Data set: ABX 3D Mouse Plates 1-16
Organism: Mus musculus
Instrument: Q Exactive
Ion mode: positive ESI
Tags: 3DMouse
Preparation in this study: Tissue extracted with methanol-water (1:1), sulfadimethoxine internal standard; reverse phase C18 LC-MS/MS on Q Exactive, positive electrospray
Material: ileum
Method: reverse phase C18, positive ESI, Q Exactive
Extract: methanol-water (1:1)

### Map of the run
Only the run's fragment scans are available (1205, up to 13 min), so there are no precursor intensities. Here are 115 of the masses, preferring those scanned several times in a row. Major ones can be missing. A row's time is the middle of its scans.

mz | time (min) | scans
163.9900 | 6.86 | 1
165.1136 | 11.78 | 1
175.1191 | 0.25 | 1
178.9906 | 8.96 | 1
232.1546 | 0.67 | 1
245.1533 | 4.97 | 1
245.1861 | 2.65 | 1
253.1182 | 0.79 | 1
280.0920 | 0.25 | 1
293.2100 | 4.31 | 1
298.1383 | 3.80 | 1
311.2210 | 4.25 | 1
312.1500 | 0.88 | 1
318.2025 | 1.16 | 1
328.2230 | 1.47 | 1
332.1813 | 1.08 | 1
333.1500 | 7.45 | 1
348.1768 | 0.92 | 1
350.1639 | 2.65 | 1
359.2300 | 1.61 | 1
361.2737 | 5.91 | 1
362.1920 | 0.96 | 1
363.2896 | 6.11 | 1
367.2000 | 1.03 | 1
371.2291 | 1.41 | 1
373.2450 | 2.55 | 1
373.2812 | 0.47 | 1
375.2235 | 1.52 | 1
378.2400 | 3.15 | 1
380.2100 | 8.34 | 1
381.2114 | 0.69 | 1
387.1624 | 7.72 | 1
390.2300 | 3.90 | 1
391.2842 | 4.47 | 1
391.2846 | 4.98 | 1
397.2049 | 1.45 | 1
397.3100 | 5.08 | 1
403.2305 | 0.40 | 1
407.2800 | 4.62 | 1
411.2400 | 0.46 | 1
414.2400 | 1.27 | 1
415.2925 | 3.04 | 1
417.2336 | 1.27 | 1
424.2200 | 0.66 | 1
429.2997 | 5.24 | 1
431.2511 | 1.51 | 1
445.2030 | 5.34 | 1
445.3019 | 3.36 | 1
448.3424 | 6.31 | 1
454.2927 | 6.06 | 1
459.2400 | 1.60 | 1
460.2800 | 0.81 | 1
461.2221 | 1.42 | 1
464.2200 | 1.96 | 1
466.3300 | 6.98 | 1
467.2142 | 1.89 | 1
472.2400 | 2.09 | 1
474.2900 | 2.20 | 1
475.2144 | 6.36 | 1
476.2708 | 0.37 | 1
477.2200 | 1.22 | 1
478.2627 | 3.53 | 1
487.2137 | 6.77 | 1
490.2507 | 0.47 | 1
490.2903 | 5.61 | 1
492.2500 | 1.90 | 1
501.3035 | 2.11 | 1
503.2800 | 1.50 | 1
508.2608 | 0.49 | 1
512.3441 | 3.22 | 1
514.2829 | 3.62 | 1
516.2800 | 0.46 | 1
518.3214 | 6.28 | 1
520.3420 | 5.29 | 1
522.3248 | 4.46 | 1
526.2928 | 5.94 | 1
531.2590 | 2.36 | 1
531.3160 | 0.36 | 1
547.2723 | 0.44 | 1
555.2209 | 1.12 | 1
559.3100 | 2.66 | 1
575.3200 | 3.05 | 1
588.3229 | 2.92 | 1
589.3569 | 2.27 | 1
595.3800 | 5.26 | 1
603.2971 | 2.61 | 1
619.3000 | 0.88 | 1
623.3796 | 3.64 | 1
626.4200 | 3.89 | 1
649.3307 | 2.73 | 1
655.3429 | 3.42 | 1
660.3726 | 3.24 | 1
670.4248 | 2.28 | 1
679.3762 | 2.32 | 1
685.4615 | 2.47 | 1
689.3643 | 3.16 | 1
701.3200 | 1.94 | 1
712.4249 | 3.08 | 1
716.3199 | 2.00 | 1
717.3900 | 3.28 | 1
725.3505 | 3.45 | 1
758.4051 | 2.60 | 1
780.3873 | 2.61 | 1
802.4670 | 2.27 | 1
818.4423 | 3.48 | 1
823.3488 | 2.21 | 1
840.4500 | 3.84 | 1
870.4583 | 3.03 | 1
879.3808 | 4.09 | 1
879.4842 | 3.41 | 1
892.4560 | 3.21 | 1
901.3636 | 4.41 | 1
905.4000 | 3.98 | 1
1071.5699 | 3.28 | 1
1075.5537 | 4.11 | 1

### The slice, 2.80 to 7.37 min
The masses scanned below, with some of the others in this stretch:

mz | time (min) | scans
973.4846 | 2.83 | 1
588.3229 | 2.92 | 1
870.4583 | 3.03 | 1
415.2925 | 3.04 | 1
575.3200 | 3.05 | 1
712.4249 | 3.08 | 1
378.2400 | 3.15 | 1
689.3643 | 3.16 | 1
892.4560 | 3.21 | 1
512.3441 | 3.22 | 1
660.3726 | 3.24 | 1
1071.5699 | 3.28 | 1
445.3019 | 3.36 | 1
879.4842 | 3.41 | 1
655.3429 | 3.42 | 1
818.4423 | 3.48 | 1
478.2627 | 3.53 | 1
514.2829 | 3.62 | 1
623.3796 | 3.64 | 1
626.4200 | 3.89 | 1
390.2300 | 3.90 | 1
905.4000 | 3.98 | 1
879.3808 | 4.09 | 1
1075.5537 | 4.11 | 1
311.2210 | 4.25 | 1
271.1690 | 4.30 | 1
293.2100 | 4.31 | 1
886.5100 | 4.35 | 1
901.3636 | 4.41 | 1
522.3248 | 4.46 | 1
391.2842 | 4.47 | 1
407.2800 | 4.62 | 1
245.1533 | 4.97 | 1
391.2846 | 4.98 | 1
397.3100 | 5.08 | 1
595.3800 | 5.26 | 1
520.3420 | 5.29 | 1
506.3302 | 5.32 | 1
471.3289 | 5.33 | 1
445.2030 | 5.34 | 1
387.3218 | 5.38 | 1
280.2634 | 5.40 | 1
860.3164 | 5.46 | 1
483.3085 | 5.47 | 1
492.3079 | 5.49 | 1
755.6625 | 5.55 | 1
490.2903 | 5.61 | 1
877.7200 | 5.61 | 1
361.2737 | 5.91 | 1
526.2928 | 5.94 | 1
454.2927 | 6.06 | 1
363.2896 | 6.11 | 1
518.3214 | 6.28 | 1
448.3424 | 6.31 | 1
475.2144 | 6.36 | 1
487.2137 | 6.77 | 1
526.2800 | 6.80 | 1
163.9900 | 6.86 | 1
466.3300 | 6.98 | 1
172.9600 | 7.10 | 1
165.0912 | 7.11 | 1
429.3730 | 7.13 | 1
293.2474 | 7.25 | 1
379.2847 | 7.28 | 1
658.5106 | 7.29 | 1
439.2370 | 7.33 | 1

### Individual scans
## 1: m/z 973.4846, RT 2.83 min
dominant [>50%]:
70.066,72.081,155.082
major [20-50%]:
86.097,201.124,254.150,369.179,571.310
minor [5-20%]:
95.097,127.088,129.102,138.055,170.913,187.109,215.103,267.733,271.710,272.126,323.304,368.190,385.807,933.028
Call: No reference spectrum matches. Formula: undetermined. Small ions: 155.082 C7H11N2O2+, 138.055 C7H8NO2+, 86.097 C5H12N+, 72.081 C4H10N+, 70.066 C4H8N+. Commonly read as 86.097 (leucine or isoleucine immonium), 70.066 (proline immonium), though other structures fit.

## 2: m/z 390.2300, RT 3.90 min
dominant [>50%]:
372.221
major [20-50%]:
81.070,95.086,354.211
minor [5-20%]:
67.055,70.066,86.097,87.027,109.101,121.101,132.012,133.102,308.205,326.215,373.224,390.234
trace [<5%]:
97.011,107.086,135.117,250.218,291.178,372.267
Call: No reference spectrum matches. Candidate ion formulas, none certain: C19H36NO5S+, score 0.84. Top candidate: [M+H]+ of C19H35NO5S. If C19H36NO5S+: assigned product ions: 372.221 C19H34NO4S+, 354.211 C19H32NO3S+, 326.215 C18H32NO2S+, 308.205 C18H30NOS+, 291.178 C18H27OS+, 250.218 C16H28NO+, 135.117 C10H15+, 133.102 C10H13+, 132.012 C4H6NO2S+, 121.101 C9H13+, 109.101 C8H13+, 107.086 C8H11+, 97.011 C5H5S+, 95.086 C7H11+, 87.027 C4H7S+, 86.097 C5H12N+, 81.070 C6H9+, 70.066 C4H8N+, 67.055 C5H7+. Losses from the precursor: H2O to 372.221, CH2O2 + H2O to 326.215.

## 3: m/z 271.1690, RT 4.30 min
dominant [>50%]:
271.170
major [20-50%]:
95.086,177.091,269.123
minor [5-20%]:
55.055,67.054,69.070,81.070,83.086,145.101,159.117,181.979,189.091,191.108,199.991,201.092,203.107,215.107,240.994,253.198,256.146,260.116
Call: Composition C18H23O2+; not identified further. Estimated probability 0.98.
Fragment ions: m/z 55.055 C4H7+ | m/z 67.054 C5H7+ | m/z 69.070 C5H9+ | m/z 81.070 C6H9+ | m/z 83.086 C6H11+ | m/z 95.086 C7H11+ | m/z 145.101 C11H13+ | m/z 159.117 C12H15+ | m/z 177.091 C11H13O2+ | m/z 189.091 C12H13O2+ | m/z 191.108 C12H15O2+ | m/z 201.092 C13H13O2+ | m/z 203.107 C13H15O2+ | m/z 215.107 C14H15O2+ | m/z 256.146 C17H20O2+• | m/z 271.170 C18H23O2+ (precursor)

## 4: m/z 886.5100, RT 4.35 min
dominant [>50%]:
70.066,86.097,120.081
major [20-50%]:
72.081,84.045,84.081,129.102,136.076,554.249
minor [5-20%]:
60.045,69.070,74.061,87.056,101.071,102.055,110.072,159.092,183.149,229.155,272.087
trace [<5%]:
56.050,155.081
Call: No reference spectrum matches. Formula: undetermined. Small ions: 159.092 C10H11N2+, 136.076 C8H10NO+, 120.081 C8H10N+, 110.072 C5H8N3+, 102.055 C4H8NO2+, 101.071 C4H9N2O+, 87.056 C3H7N2O+, 86.097 C5H12N+, 84.081 C5H10N+, 84.045 C4H6NO+, 74.061 C3H8NO+, 72.081 C4H10N+, 70.066 C4H8N+, 69.070 C5H9+, 60.045 C2H6NO+. Commonly read as 136.076 (tyrosine immonium), 120.081 (phenylalanine immonium), 86.097 (leucine or isoleucine immonium), though other structures fit.

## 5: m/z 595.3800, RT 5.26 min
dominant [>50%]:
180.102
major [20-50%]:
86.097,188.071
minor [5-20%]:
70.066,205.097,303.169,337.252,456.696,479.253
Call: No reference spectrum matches. Formula: undetermined. Small ions: 86.097 C5H12N+, 70.066 C4H8N+. Commonly read as 86.097 (leucine or isoleucine immonium), though other structures fit.

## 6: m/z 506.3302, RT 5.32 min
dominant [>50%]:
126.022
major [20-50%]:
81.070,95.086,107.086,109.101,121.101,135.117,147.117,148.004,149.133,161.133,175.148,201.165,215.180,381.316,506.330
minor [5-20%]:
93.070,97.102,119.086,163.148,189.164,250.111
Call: [M+H-2H2O]+ of C29H51NO6S; a weak lead is 3alpha,7alpha-dihydroxy-5beta-cholestan-26-oyl taurine, CC(CCCC(C)C1CCC2C3C(O)CC4CC(O)CCC4(C)C3CCC12C)C(=O)NCCS(=O)(=O)O or something close to it. Estimated probability 0.51. Likely class: Steroids and steroid derivatives.
Possible structures for C29H51NO6S [M+H-2H2O]+ (probability): 39% 3alpha,7alpha-dihydroxy-5beta-cholestan-26-oyl taurine, CC(CCCC(C)C1CCC2C3C(O)CC4CC(O)CCC4(C)C3CCC12C)C(=O)NCCS(=O)(=O)O | 61% not listed
Fragment ions: m/z 81.070 C6H9+ | m/z 93.070 C7H9+ | m/z 95.086 C7H11+ | m/z 97.102 C7H13+ | m/z 107.086 C8H11+ | m/z 109.101 C8H13+ | m/z 119.086 C9H11+ | m/z 121.101 C9H13+ | m/z 126.022 C2H8NO3S+ | m/z 135.117 C10H15+ | m/z 147.117 C11H15+ | m/z 149.133 C11H17+ | m/z 161.133 C12H17+ | m/z 163.148 C12H19+ | m/z 175.148 C13H19+ | m/z 189.164 C14H21+ | m/z 201.165 C15H21+ | m/z 215.180 C16H23+ | m/z 250.111 C10H20NO4S+ | m/z 381.316 C27H41O+ | m/z 506.330 C29H48NO4S+ (precursor)

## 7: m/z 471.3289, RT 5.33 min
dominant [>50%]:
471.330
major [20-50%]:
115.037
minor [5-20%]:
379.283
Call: Ion formula probably C24H48NaO7+. Estimated probability 0.69.
Fragment ions: m/z 115.037 C3H8NaO3+ | m/z 379.283 C21H40NaO4+ | m/z 471.330 C24H48NaO7+ (precursor)

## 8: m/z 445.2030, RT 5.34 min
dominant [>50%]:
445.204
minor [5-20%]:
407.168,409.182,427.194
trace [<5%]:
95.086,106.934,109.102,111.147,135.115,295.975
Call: Ion formula probably C28H30ClN2O+. A better scan would help confirm this.

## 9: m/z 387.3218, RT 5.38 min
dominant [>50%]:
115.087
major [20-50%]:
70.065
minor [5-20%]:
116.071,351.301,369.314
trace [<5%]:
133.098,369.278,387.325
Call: [M+H]+ of C21H42N2O4; a weak lead is 3-hydroxyhexadecanoyl ornithine, CCCCCCCCCCCCCC(O)CC(=O)NC(CCCN)C(=O)O or something close to it. Estimated probability 0.56.
Fragment ions: m/z 70.065 C4H8N+ | m/z 115.087 C5H11N2O+ | m/z 116.071 C5H10NO2+ | m/z 351.301 C21H39N2O2+ | m/z 387.325 C21H43N2O4+ (precursor)

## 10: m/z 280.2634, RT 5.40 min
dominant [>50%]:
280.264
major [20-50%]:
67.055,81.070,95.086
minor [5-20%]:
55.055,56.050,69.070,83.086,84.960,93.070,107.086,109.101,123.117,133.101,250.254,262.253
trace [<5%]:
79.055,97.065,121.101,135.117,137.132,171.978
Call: Tentatively the lipid SPB 18:2;O2 (C18H35NO2, [M+H-H2O]+). Estimated probability 0.65.
Fragment ions: m/z 55.055 C4H7+ | m/z 56.050 C3H6N+ | m/z 67.055 C5H7+ | m/z 69.070 C5H9+ | m/z 79.055 C6H7+ | m/z 81.070 C6H9+ | m/z 83.086 C6H11+ | m/z 93.070 C7H9+ | m/z 95.086 C7H11+ | m/z 97.065 C6H9O+ | m/z 107.086 C8H11+ | m/z 109.101 C8H13+ | m/z 121.101 C9H13+ | m/z 123.117 C9H15+ | m/z 133.101 C10H13+ | m/z 135.117 C10H15+ | m/z 137.132 C10H17+ | m/z 250.254 C17H32N+ | m/z 262.253 C18H32N+ | m/z 280.264 C18H34NO+ (precursor)

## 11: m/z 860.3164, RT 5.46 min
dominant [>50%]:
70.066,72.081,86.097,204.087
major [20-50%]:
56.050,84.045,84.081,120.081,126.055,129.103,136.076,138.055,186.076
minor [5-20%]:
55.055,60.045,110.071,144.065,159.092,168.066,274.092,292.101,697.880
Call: Ion formula probably C33H54N3O23+. A better scan would help confirm this. Estimated probability 0.69.
Fragment ions: m/z 55.055 C4H7+ | m/z 56.050 C3H6N+ | m/z 60.045 C2H6NO+ | m/z 70.066 C4H8N+ | m/z 72.081 C4H10N+ | m/z 84.045 C4H6NO+ | m/z 84.081 C5H10N+ | m/z 86.097 C5H12N+ | m/z 110.071 C5H8N3+ | m/z 120.081 C8H10N+ | m/z 126.055 C6H8NO2+ | m/z 136.076 C8H10NO+ | m/z 138.055 C7H8NO2+ | m/z 144.065 C6H10NO3+ | m/z 159.092 C10H11N2+ | m/z 168.066 C8H10NO3+ | m/z 186.076 C8H12NO4+ | m/z 204.087 C8H14NO5+ | m/z 274.092 C11H16NO7+

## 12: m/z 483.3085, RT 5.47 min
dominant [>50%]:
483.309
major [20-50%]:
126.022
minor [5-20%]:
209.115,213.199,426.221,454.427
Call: Ion formula probably C28H44NaO5+. A better scan would help confirm this.

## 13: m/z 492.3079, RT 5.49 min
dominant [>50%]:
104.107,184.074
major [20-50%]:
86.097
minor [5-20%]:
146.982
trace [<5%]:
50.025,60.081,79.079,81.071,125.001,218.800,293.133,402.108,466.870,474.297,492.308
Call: Tentatively the lipid LPC 16:2 (C24H46NO7P, [M+H]+). Estimated probability 0.66.
Fragment ions: m/z 86.097 C5H12N+ | m/z 104.107 C5H14NO+ | m/z 125.001 C2H6O4P+ | m/z 184.074 C5H15NO4P+ | m/z 474.297 C24H45NO6P+ | m/z 492.308 C24H47NO7P+ (precursor)

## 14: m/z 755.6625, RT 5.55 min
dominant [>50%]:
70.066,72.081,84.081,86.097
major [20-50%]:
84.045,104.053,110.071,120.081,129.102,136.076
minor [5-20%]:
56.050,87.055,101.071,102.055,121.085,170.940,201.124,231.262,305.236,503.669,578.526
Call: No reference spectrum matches. Candidate ion formulas, none certain: C43H87N4O6+, score 0.12. Small ions: 136.076 C8H10NO+, 120.081 C8H10N+, 110.071 C5H8N3+, 102.055 C4H8NO2+, 101.071 C4H9N2O+, 87.055 C3H7N2O+, 86.097 C5H12N+, 84.081 C5H10N+, 84.045 C4H6NO+, 72.081 C4H10N+, 70.066 C4H8N+, 56.050 C3H6N+. Commonly read as 136.076 (tyrosine immonium), 120.081 (phenylalanine immonium), 110.071 (histidine immonium), though other structures fit.

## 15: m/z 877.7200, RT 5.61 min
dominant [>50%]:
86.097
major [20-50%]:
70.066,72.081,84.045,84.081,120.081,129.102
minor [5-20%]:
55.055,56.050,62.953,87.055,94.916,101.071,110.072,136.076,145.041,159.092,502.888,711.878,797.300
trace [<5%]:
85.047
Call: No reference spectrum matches. Formula: undetermined. Small ions: 159.092 C10H11N2+, 120.081 C8H10N+, 101.071 C4H9N2O+, 87.055 C3H7N2O+, 86.097 C5H12N+, 84.081 C5H10N+, 84.045 C4H6NO+, 72.081 C4H10N+, 70.066 C4H8N+, 56.050 C3H6N+, 55.055 C4H7+. Commonly read as 120.081 (phenylalanine immonium), 86.097 (leucine or isoleucine immonium), 84.081 (lysine or pipecolate immonium), though other structures fit.

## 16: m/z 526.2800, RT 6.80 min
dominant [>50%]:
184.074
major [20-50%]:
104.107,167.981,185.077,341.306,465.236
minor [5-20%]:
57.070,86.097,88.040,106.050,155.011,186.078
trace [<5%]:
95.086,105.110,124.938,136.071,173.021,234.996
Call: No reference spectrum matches. Formula: undetermined. Small ions: 106.050 C3H8NO3+, 104.107 C5H14NO+, 88.040 C3H6NO2+, 86.097 C5H12N+, 57.070 C4H9+. Commonly read as 104.107 (choline), though other structures fit.

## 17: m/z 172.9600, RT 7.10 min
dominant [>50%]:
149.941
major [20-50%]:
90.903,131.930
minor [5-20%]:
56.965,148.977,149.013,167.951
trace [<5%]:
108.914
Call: Likely inorganic or metal-containing ion. Estimated probability 0.80.

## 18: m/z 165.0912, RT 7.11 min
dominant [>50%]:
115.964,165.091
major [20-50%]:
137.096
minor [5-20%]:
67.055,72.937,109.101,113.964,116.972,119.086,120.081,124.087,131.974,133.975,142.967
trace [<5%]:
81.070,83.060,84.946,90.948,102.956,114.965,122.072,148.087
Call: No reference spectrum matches. Formula: undetermined. Losses from the precursor: CO to 137.096, CH2O2 to 119.086. Small ions: 148.087 C8H10N3+, 137.096 C9H13O+, 124.087 C6H10N3+, 120.081 C8H10N+, 119.086 C9H11+, 109.101 C8H13+, 81.070 C6H9+, 67.055 C5H7+.

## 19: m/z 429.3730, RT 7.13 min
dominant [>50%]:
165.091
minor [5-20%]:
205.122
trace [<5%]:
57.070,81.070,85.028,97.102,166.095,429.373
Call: C29H49O2+; most likely C29H48O2 as [M+H]+. No structure assigned. Estimated probability 0.81. Likely class: Prenol lipids.
Possible structures for C29H48O2 [M+H]+ (probability): 19% Cc1c(C)c2c(c(C)c1O)CCC(C)(C=CCC(C)CCCC(C)CCCC(C)C)O2 | 5% Cc1c(C)c2c(c(C)c1O)CCC(C)(CCCC(C)CCCC(C)CCC1CC1C)O2 | 4% C=C(C)C(CCC(C)CCCC(C)C)CCC1(C)CCc2c(C)c(O)c(C)c(C)c2O1 | 3% CCCCCCCCCCCCCC=CCC1(C)CCc2c(C)c(O)c(C)c(C)c2O1 | 69% not listed
Fragment ions: m/z 81.070 C6H9+ | m/z 165.091 C10H13O2+ | m/z 205.122 C13H17O2+ | m/z 429.373 C29H49O2+ (precursor)

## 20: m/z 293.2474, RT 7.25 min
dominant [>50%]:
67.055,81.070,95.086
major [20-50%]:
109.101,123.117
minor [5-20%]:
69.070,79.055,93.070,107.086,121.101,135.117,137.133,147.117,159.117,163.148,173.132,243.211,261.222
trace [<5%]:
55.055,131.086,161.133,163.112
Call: Tentatively the lipid FA 18:3 methyl ester (C19H32O2, [M+H]+). Estimated probability 0.59.
Fragment ions: m/z 55.055 C4H7+ | m/z 67.055 C5H7+ | m/z 69.070 C5H9+ | m/z 79.055 C6H7+ | m/z 81.070 C6H9+ | m/z 93.070 C7H9+ | m/z 95.086 C7H11+ | m/z 107.086 C8H11+ | m/z 109.101 C8H13+ | m/z 121.101 C9H13+ | m/z 123.117 C9H15+ | m/z 131.086 C10H11+ | m/z 135.117 C10H15+ | m/z 137.133 C10H17+ | m/z 147.117 C11H15+ | m/z 159.117 C12H15+ | m/z 161.133 C12H17+ | m/z 163.112 C11H15O+ | m/z 163.148 C12H19+ | m/z 243.211 C18H27+ | m/z 261.222 C18H29O+

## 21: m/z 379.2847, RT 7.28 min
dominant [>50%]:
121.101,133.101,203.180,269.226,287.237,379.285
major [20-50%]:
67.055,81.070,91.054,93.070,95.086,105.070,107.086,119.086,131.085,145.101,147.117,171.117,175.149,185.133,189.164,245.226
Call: C23H39O4+; most likely C23H38O4 as [M+H]+. No structure assigned. Estimated probability 0.99. Likely class: Glycerolipids.
Fragment ions: m/z 67.055 C5H7+ | m/z 81.070 C6H9+ | m/z 91.054 C7H7+ | m/z 93.070 C7H9+ | m/z 95.086 C7H11+ | m/z 105.070 C8H9+ | m/z 107.086 C8H11+ | m/z 119.086 C9H11+ | m/z 121.101 C9H13+ | m/z 131.085 C10H11+ | m/z 133.101 C10H13+ | m/z 145.101 C11H13+ | m/z 147.117 C11H15+ | m/z 171.117 C13H15+ | m/z 175.149 C13H19+ | m/z 185.133 C14H17+ | m/z 189.164 C14H21+ | m/z 203.180 C15H23+ | m/z 245.226 C18H29+ | m/z 269.226 C20H29+ | m/z 287.237 C20H31O+ | m/z 379.285 C23H39O4+ (precursor)

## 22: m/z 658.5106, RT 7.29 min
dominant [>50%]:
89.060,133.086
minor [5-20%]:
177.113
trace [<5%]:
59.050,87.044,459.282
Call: C33H72NO11+; most likely C33H68O11 as [M+NH4]+. No structure assigned. Estimated probability 0.78. Likely class: Organooxygen compounds.
Possible structures for C33H68O11 [M+NH4]+ (probability): 23% C13-Alcohol-10-ethoxylate, CCCCCCCCCCCCCOCCOCCOCCOCCOCCOCCOCCOCCOCCOCCO | 20% CCCCCCCCCCCC(C)OCCOCCOCCOCCOCCOCCOCCOCCOCCOCCO | 5% CC(C)CCCCCCCCCCOCCOCCOCCOCCOCCOCCOCCOCCOCCOCCO | 52% not listed
Fragment ions: m/z 87.044 C4H7O2+ | m/z 89.060 C4H9O2+ | m/z 133.086 C6H13O3+ | m/z 177.113 C8H17O4+ | m/z 459.282 C20H43O11+

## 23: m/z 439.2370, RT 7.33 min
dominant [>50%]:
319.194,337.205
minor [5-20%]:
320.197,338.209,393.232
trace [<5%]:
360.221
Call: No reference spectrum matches. Candidate ion formulas, none certain: C21H35N4O4S+, score 0.38. Losses from the precursor: CH2O2 to 393.232.

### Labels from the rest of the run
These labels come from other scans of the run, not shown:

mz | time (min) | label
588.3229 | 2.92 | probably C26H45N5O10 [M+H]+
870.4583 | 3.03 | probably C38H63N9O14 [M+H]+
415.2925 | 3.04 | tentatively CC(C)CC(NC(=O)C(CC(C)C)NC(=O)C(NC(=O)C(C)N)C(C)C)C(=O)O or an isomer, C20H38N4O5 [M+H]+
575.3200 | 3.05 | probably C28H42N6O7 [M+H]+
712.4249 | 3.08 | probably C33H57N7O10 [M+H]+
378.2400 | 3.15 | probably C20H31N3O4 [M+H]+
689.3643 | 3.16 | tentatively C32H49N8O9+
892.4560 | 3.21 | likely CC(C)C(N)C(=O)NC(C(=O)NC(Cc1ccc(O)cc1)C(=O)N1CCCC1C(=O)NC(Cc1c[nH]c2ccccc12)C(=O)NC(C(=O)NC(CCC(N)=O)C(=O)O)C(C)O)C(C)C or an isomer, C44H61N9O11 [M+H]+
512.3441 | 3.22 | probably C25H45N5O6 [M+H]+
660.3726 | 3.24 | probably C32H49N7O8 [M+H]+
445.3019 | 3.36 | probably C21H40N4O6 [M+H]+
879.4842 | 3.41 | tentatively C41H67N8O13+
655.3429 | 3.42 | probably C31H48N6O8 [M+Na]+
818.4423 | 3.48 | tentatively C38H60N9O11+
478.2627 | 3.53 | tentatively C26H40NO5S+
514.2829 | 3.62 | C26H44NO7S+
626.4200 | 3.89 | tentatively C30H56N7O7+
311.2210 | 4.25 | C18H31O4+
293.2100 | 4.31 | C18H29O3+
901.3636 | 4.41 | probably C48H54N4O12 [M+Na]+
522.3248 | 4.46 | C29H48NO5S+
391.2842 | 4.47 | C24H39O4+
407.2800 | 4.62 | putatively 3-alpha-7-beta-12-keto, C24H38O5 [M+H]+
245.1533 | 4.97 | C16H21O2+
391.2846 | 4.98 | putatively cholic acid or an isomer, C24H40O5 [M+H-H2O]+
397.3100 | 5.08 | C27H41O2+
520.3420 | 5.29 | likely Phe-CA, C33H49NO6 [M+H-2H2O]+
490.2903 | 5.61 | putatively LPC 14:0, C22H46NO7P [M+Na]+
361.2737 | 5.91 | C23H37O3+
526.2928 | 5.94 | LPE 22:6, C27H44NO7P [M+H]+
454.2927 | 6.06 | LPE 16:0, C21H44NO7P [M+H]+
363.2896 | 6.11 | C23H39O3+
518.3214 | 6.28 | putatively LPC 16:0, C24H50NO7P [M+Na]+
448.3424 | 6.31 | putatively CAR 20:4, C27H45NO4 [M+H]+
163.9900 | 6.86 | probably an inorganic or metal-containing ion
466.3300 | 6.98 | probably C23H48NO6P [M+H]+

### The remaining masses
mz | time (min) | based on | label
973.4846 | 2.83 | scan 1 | no label
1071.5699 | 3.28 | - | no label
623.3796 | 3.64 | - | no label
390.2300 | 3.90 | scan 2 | no label
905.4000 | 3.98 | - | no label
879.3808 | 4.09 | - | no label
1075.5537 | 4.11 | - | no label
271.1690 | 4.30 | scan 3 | C18H23O2+
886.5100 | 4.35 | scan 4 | no label
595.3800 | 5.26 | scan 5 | no label
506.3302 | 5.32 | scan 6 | tentatively 3alpha,7alpha-dihydroxy-5beta-cholestan-26-oyl taurine or an isomer, C29H51NO6S [M+H-2H2O]+
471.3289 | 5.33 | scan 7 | tentatively C24H48NaO7+
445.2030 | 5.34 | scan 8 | tentatively C28H30ClN2O+
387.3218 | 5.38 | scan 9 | tentatively 3-hydroxyhexadecanoyl ornithine or an isomer, C21H42N2O4 [M+H]+
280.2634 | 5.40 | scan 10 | tentatively SPB 18:2;O2, C18H35NO2 [M+H-H2O]+
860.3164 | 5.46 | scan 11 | tentatively C33H54N3O23+
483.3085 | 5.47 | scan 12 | tentatively C28H44NaO5+
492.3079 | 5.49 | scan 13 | tentatively LPC 16:2, C24H46NO7P [M+H]+
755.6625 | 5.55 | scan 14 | no label
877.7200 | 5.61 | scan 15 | no label
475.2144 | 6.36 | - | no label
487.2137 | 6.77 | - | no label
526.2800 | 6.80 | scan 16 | no label
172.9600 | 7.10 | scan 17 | probably an inorganic or metal-containing ion
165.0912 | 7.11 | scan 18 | no label
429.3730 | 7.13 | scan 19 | probably C29H48O2 [M+H]+
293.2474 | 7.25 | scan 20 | tentatively FA 18:3 methyl ester, C19H32O2 [M+H]+
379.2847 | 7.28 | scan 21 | probably C23H38O4 [M+H]+
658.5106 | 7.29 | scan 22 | probably C33H68O11 [M+NH4]+
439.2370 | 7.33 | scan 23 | no label